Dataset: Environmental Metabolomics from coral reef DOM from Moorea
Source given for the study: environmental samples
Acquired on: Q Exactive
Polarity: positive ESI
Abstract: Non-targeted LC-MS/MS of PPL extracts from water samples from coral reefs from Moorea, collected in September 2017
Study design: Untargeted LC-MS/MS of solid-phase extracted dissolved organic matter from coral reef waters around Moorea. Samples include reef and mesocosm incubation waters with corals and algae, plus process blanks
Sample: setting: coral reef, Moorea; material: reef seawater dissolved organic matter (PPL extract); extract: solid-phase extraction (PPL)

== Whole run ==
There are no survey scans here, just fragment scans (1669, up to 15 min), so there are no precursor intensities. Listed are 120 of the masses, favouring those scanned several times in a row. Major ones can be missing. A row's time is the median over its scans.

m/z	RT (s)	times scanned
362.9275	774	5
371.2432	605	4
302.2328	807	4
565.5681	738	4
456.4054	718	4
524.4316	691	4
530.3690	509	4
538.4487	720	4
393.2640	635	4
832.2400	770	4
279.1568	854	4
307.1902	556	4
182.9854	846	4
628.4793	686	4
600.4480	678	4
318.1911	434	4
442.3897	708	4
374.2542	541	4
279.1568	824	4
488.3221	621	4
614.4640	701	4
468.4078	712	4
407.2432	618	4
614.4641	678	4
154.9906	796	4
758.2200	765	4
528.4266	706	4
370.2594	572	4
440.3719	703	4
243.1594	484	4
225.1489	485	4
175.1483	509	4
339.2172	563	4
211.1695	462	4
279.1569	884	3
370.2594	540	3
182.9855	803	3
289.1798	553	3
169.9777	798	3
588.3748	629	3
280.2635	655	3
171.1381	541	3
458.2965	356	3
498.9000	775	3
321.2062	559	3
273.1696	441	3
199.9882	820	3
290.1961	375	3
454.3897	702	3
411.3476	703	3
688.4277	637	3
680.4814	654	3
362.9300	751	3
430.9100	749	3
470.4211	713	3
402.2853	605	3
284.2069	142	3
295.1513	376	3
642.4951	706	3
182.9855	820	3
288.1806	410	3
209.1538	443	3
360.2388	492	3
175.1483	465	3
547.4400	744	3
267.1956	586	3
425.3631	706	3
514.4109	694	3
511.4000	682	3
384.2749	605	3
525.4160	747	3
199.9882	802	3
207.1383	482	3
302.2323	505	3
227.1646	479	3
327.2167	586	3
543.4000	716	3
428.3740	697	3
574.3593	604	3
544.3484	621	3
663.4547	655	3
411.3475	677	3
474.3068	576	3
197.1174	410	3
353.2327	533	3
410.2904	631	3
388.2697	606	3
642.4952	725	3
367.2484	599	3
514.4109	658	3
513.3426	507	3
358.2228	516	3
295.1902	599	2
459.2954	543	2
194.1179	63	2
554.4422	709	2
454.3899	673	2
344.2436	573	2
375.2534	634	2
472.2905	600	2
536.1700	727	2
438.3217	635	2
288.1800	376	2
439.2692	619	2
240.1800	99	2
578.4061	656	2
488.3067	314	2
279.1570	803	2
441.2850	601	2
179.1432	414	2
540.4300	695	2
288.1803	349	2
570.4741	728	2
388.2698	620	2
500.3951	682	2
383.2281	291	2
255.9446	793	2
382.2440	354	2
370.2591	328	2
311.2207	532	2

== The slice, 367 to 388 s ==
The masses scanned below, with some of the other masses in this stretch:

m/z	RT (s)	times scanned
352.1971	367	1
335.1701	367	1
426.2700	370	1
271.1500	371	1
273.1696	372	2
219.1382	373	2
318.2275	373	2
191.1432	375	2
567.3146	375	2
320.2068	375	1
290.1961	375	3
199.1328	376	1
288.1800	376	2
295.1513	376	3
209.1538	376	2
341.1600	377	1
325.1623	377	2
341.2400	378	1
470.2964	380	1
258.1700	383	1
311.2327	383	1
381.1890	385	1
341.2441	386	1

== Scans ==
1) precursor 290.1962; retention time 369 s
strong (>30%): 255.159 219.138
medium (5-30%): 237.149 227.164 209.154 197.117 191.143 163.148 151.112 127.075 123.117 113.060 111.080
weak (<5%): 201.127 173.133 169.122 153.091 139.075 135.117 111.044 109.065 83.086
Ion C14H28NO5+, likely [M+NH4]+ of C14H24O5; structure open. Confidence 0.99.
Peaks: 255.159 C14H23O4+ (H2O + NH3 lost) | 237.149 C14H21O3+ (2 H2O + NH3 lost) | 227.164 C13H23O3+ (CH5NO2 lost) | 219.138 C14H19O2+ | 209.154 C13H21O2+ | 197.117 C11H17O3+ | 191.143 C13H19O+ | 173.133 C13H17+ | 163.148 C12H19+ | 127.075 C7H11O2+ | 113.060 C6H9O2+ | 111.080 C7H11O+

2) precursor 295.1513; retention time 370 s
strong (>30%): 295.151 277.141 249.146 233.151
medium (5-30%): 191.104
Appears at about the same time as scan 1, and the two masses fit one molecule, C14H24O5, as [M+NH4]+ there and [M+Na]+ here. The ion is then C14H24NaO5+.
Peaks: 295.151 precursor | 277.141 C14H22NaO4+ (H2O lost) | 249.146 C13H22NaO3+ (CH2O2 lost) | 233.151 C13H22NaO2+ (CH2O3 lost) | 191.104 C10H16NaO2+

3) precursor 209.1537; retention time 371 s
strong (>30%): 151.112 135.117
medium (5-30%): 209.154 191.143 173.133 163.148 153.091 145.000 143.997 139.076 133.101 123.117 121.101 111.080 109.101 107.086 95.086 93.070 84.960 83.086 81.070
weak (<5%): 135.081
The ion is C13H21O2+. Confidence 1.00.
Peaks: 209.154 precursor | 191.143 C13H19O+ (H2O lost) | 173.133 C13H17+ (2 H2O lost) | 163.148 C12H19+ (CH2O2 lost) | 153.091 C9H13O2+ (C4H8 lost) | 139.076 C8H11O2+ (C5H10 lost) | 135.081 C9H11O+ (C4H10O lost) | 133.101 C10H13+ (C3H8O2 lost) | 111.080 C7H11O+ (C6H10O lost) | 109.101 C8H13+ | 107.086 C8H11+ | 95.086 C7H11+ | 93.070 C7H9+ | 83.086 C6H11+ | 81.070 C6H9+

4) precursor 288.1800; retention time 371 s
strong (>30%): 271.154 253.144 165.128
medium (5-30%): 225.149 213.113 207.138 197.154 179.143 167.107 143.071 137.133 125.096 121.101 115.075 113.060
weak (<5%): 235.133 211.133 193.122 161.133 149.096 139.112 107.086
Ion C14H26NO5+, likely [M+NH4]+ of C14H22O5; structure open. Confidence 0.98.
Peaks: 271.154 C14H23O5+ (NH3 lost) | 253.144 C14H21O4+ (H2O + NH3 lost) | 235.133 C14H19O3+ (2 H2O + NH3 lost) | 225.149 C13H21O3+ (CH5NO2 lost) | 213.113 C11H17O4+ (C3H9NO lost) | 211.133 C12H19O3+ (C2H7NO2 lost) | 207.138 C13H19O2+ | 197.154 C12H21O2+ (C2H5NO3 lost) | 179.143 C12H19O+ | 167.107 C10H15O2+ | 165.128 C11H17O+ | 161.133 C12H17+ | 149.096 C10H13O+ | 143.071 C7H11O3+ | 139.112 C9H15O+ | 137.133 C10H17+ | 125.096 C8H13O+ | 115.075 C6H11O2+ | 113.060 C6H9O2+

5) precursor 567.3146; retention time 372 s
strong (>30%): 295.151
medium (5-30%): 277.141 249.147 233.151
Elutes with scan 1, and the two masses fit one molecule, C14H24O5, as [M+NH4]+ there and [2M+Na]+ here. Going by this scan only: Best ion formula, uncertain: C25H52KO11+. This ion alone may not settle the call.

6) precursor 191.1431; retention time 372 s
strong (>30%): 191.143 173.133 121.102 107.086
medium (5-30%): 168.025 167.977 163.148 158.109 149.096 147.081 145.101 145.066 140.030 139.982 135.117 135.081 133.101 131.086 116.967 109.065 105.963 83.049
The ion is C13H19O+. Confidence 1.00.
Peaks: 191.143 precursor | 173.133 C13H17+ (H2O lost) | 163.148 C12H19+ (CO lost) | 158.109 C12H14+• | 149.096 C10H13O+ (C3H6 lost) | 147.081 C10H11O+ (C3H8 lost) | 145.101 C11H13+ (C2H6O lost) | 135.081 C9H11O+ (C4H8 lost) | 133.101 C10H13+ (C3H6O lost) | 131.086 C10H11+ (C3H8O lost) | 109.065 C7H9O+ (C6H10 lost) | 107.086 C8H11+ (C5H8O lost) | 83.049 C5H7O+

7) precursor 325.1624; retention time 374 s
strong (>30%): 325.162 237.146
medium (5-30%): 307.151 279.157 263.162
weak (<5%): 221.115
Ion C15H26NaO6+, likely [M+Na]+ of C15H26O6; structure open. Confidence 0.73.
Peaks: 325.162 precursor | 307.151 C15H24NaO5+ (H2O lost) | 279.157 C14H24NaO4+ (CH2O2 lost) | 263.162 C14H24NaO3+ (CH2O3 lost) | 237.146 C12H22NaO3+ (C3H4O3 lost) | 221.115 C11H18NaO3+

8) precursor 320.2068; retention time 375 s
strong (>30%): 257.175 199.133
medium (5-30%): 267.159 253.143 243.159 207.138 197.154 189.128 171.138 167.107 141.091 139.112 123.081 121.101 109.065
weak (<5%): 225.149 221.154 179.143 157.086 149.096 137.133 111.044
Comes out with scan 7, and the two masses fit one molecule, C15H26O6, as [M+Na]+ there and [M+NH4]+ here. That would make the ion C15H30NO6+.
Peaks: 267.159 C15H23O4+ (2 H2O + NH3 lost) | 257.175 C14H25O4+ (CH5NO2 lost) | 253.143 C14H21O4+ | 243.159 C13H23O4+ (C2H7NO2 lost) | 225.149 C13H21O3+ | 221.154 C14H21O2+ | 207.138 C13H19O2+ | 199.133 C11H19O3+ | 197.154 C12H21O2+ | 189.128 C13H17O+ | 179.143 C12H19O+ | 171.138 C10H19O2+ | 167.107 C10H15O2+ | 157.086 C8H13O3+ | 141.091 C8H13O2+ | 139.112 C9H15O+ | 123.081 C8H11O+ | 109.065 C7H9O+

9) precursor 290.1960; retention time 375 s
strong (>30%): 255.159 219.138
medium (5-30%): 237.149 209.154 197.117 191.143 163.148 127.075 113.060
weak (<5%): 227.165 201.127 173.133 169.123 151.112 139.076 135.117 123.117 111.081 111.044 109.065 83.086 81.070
The ion is C14H28NO5+. Confidence 1.00.
Peaks: 255.159 C14H23O4+ (H2O + NH3 lost) | 237.149 C14H21O3+ (2 H2O + NH3 lost) | 219.138 C14H19O2+ | 209.154 C13H21O2+ | 197.117 C11H17O3+ | 191.143 C13H19O+ | 173.133 C13H17+ | 163.148 C12H19+ | 127.075 C7H11O2+ | 113.060 C6H9O2+ | 111.081 C7H11O+

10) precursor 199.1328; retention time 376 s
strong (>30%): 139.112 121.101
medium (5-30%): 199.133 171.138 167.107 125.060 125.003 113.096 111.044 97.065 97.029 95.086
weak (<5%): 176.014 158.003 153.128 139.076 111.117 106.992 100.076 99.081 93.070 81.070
The ion is C11H19O3+. Confidence 0.99.
Peaks: 199.133 precursor | 171.138 C10H19O2+ (CO lost) | 167.107 C10H15O2+ (CH4O lost) | 139.112 C9H15O+ (C2H4O2 lost) | 139.076 C8H11O2+ (C3H8O lost) | 125.060 C7H9O2+ (C4H10O lost) | 113.096 C7H13O+ (C4H6O2 lost) | 111.044 C6H7O2+ (C5H12O lost) | 97.065 C6H9O+ | 97.029 C5H5O2+ | 95.086 C7H11+

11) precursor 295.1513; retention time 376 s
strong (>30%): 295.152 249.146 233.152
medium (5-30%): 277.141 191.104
Elutes with scan 1, and the two masses fit one molecule, C14H24O5, as [M+NH4]+ there and [M+Na]+ here. The ion is then C14H24NaO5+.
Peaks: 295.152 precursor | 277.141 C14H22NaO4+ (H2O lost) | 249.146 C13H22NaO3+ (CH2O2 lost) | 233.152 C13H22NaO2+ (CH2O3 lost) | 191.104 C10H16NaO2+

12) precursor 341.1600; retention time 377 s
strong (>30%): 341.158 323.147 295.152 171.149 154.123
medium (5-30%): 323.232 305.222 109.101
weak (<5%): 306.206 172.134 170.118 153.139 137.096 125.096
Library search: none. Ranked ion formulas (unconfirmed): C11H26N4O6P+ 0.11. Low-mass fragments fit 171.149 C9H19N2O+, 154.123 C9H16NO+, 109.101 C8H13+.

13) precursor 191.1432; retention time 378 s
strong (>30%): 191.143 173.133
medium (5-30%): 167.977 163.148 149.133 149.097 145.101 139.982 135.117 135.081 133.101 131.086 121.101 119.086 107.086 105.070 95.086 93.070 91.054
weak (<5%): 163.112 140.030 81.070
The ion is C13H19O+. Confidence 1.00.
Peaks: 191.143 precursor | 173.133 C13H17+ (H2O lost) | 163.148 C12H19+ (CO lost) | 163.112 C11H15O+ (C2H4 lost) | 149.133 C11H17+ (C2H2O lost) | 149.097 C10H13O+ (C3H6 lost) | 145.101 C11H13+ (C2H6O lost) | 135.081 C9H11O+ (C4H8 lost) | 133.101 C10H13+ (C3H6O lost) | 131.086 C10H11+ (C3H8O lost) | 119.086 C9H11+ (C4H8O lost) | 107.086 C8H11+ (C5H8O lost) | 105.070 C8H9+ (C5H10O lost) | 95.086 C7H11+ (C6H8O lost) | 93.070 C7H9+ (C6H10O lost) | 91.054 C7H7+ | 81.070 C6H9+

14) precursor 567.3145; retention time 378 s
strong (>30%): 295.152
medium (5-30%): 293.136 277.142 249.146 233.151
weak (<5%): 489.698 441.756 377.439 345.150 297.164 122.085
Comes out with scan 1, and together they fit one molecule, C14H24O5, as [M+NH4]+ there and [2M+Na]+ here. Without that clue: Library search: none. Ranked ion formulas (unconfirmed): C28H48NaO10+ 0.58. Top candidate: [M+Na]+ of C28H48O10. Assuming C28H48NaO10+: assigned product ions: 295.152 C14H24NaO5+, 293.136 C14H22NaO5+, 277.142 C14H22NaO4+, 249.146 C13H22NaO3+, 233.151 C13H22NaO2+.

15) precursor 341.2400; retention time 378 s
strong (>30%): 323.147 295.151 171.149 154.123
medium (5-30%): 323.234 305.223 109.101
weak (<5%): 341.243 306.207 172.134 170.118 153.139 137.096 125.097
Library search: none. Formula: undetermined. Low-mass fragments fit 171.149 C9H19N2O+, 109.101 C8H13+.

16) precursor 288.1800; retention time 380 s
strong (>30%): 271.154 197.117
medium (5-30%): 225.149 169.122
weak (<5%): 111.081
Ion C14H26NO5+, likely [M+NH4]+ of C14H22O5; structure open. Confidence 0.99.
Peaks: 271.154 C14H23O5+ (NH3 lost) | 225.149 C13H21O3+ (CH5NO2 lost) | 197.117 C11H17O3+ (C3H9NO2 lost) | 169.122 C10H17O2+

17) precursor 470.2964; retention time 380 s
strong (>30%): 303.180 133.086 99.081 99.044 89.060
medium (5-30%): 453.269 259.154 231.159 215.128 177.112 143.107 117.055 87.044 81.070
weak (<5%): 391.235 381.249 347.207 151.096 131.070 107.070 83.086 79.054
Ion C21H44NO10+, likely [M+NH4]+ of C21H40O10; structure open. Confidence 0.90.
Peaks: 453.269 C21H41O10+ (NH3 lost) | 231.159 C12H23O4+ | 215.128 C11H19O4+ | 177.112 C8H17O4+ | 143.107 C8H15O2+ | 133.086 C6H13O3+ | 117.055 C5H9O3+ | 99.081 C6H11O+ | 99.044 C5H7O2+ | 89.060 C4H9O2+ | 87.044 C4H7O2+ | 83.086 C6H11+ | 81.070 C6H9+

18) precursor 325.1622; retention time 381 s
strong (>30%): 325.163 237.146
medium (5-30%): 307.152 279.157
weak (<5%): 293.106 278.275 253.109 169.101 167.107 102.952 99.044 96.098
Best ion formula, uncertain: C15H26NaO6+. Confidence 0.73.
Peaks: 325.163 precursor | 307.152 C15H24NaO5+ (H2O lost) | 279.157 C14H24NaO4+ (CH2O2 lost) | 237.146 C12H22NaO3+ (C3H4O3 lost) | 169.101 C13H13+ | 167.107 C10H15O2+ | 99.044 C5H7O2+

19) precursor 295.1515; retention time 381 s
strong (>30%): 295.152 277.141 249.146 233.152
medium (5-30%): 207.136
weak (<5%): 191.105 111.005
This mass peaks at the same time as that of scan 1, and together they fit one molecule, C14H24O5, as [M+NH4]+ there and [M+Na]+ here. So this ion is probably C14H24NaO5+.
Peaks: 295.152 precursor | 277.141 C14H22NaO4+ (H2O lost) | 249.146 C13H22NaO3+ (CH2O2 lost) | 233.152 C13H22NaO2+ (CH2O3 lost) | 207.136 C11H20NaO2+ (C3H4O3 lost) | 191.105 C10H16NaO2+ | 111.005 C3H4NaO3+

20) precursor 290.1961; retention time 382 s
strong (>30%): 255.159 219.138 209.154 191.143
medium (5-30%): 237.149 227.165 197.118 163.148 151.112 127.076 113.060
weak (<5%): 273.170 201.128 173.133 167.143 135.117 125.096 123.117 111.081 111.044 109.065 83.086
Ion C14H28NO5+, likely [M+NH4]+ of C14H24O5; structure open. Confidence 0.99.
Peaks: 255.159 C14H23O4+ (H2O + NH3 lost) | 237.149 C14H21O3+ (2 H2O + NH3 lost) | 227.165 C13H23O3+ (CH5NO2 lost) | 219.138 C14H19O2+ | 209.154 C13H21O2+ | 197.118 C11H17O3+ | 191.143 C13H19O+ | 173.133 C13H17+ | 167.143 C11H19O+ | 163.148 C12H19+ | 127.076 C7H11O2+ | 113.060 C6H9O2+ | 111.081 C7H11O+

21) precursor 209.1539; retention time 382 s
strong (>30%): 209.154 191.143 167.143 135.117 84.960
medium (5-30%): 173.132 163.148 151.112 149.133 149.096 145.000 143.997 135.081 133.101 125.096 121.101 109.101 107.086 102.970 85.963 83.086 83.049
The ion is C13H21O2+. Confidence 1.00.
Peaks: 209.154 precursor | 191.143 C13H19O+ (H2O lost) | 173.132 C13H17+ (2 H2O lost) | 167.143 C11H19O+ (C2H2O lost) | 163.148 C12H19+ (CH2O2 lost) | 149.133 C11H17+ (C2H4O2 lost) | 149.096 C10H13O+ (C3H8O lost) | 135.081 C9H11O+ (C4H10O lost) | 133.101 C10H13+ (C3H8O2 lost) | 125.096 C8H13O+ (C5H8O lost) | 109.101 C8H13+ | 107.086 C8H11+ | 83.086 C6H11+ | 83.049 C5H7O+

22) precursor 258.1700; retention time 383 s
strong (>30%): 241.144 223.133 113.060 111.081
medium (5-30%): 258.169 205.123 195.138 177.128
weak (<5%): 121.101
The ion is C13H24NO4+. Confidence 1.00. Likely class: Lactones.
Peaks: 258.169 precursor | 241.144 C13H21O4+ (NH3 lost) | 223.133 C13H19O3+ (H2O + NH3 lost) | 205.123 C13H17O2+ (2 H2O + NH3 lost) | 195.138 C12H19O2+ (CH5NO2 lost) | 177.128 C12H17O+ | 113.060 C6H9O2+ | 111.081 C7H11O+

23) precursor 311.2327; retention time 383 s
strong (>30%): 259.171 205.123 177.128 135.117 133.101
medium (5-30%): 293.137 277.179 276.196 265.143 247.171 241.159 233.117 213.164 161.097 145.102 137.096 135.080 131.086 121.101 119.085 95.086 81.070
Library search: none. Ranked ion formulas (unconfirmed): C17H31N2O3+ 0.13. Mass differences fit H2O + NH3 to 276.196. Low-mass fragments fit 133.101 C10H13+, 119.085 C9H11+, 95.086 C7H11+, 81.070 C6H9+.

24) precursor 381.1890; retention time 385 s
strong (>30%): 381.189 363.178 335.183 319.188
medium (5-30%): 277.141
Ion C18H30NaO7+, likely [M+Na]+ of C18H30O7; structure open. Confidence 0.81.
Peaks: 381.189 precursor | 363.178 C18H28NaO6+ (H2O lost) | 335.183 C17H28NaO5+ (CH2O2 lost) | 319.188 C17H28NaO4+ (CH2O3 lost) | 277.141 C14H22NaO4+
Structure candidates for C18H30O7 [M+Na]+, most likely first: 0.28 CC(=CC(=O)O)C1OC1(C)CC(C)CCCCC(O)C(CO)C(=O)O | 0.04 CC(=CC(=O)O)C=C(C)CC(CO)CCCCC(O)C(CO)C(=O)O | 0.04 CJ-13, C=CCCCCCCCCCCC(C(=O)O)C(O)(CC(=O)O)C(=O)O | 0.64 not listed

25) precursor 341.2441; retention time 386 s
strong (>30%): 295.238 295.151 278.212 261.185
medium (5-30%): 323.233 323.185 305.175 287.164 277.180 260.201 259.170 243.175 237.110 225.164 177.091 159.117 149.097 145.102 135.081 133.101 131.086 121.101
The ion is C18H33N2O4+. Confidence 0.99.
Peaks: 323.233 C18H31N2O3+ (H2O lost) | 295.238 C17H31N2O2+ (CH2O2 lost) | 278.212 C17H28NO2+ (CH5NO2 lost) | 277.180 C17H25O3+ | 261.185 C17H25O2+ | 260.201 C17H26NO+ | 259.170 C17H23O2+ | 243.175 C17H23O+ | 225.164 C17H21+ | 177.091 C11H13O2+ | 159.117 C12H15+ | 149.097 C10H13O+ | 145.102 C11H13+ | 135.081 C9H11O+ | 133.101 C10H13+ | 131.086 C10H11+

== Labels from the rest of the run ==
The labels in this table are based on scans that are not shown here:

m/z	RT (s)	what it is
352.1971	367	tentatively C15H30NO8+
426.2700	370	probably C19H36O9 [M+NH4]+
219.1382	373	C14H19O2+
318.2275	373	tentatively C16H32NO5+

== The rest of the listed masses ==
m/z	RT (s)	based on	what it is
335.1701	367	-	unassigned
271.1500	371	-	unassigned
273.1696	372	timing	probably [M+H]+ of the molecule that gives 290.1961 (C14H24O5)
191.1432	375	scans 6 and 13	C13H19O+
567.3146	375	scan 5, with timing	tentatively C25H52KO11+, though it may just be [2M+Na]+ of the molecule that gives 290.1961 (C14H24O5)
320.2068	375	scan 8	probably C15H26O6 [M+NH4]+
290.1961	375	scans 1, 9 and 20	probably C14H24O5 [M+NH4]+
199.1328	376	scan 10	C11H19O3+
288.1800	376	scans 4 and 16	probably C14H22O5 [M+NH4]+
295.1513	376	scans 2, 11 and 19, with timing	probably [M+Na]+ of the molecule that gives 290.1961 (C14H24O5)
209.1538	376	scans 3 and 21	C13H21O2+
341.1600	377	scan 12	unassigned
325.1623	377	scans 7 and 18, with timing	probably [M+Na]+ of the molecule that gives 320.2068 (C15H26O6)
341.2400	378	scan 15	unassigned
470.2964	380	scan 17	probably C21H40O10 [M+NH4]+
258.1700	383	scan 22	C13H24NO4+
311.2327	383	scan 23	unassigned
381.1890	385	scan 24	probably C18H30O7 [M+Na]+
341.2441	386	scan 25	C18H33N2O4+

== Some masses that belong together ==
- At 375 s, 2 masses probably come from one molecule, C15H26O6: 320.2068 [M+NH4]+ and 325.1623 [M+Na]+.
- At 375 s, 3 masses probably come from one molecule, C14H24O5: 290.1961 [M+NH4]+, 273.1696 [M+H]+ and 295.1513 [M+Na]+.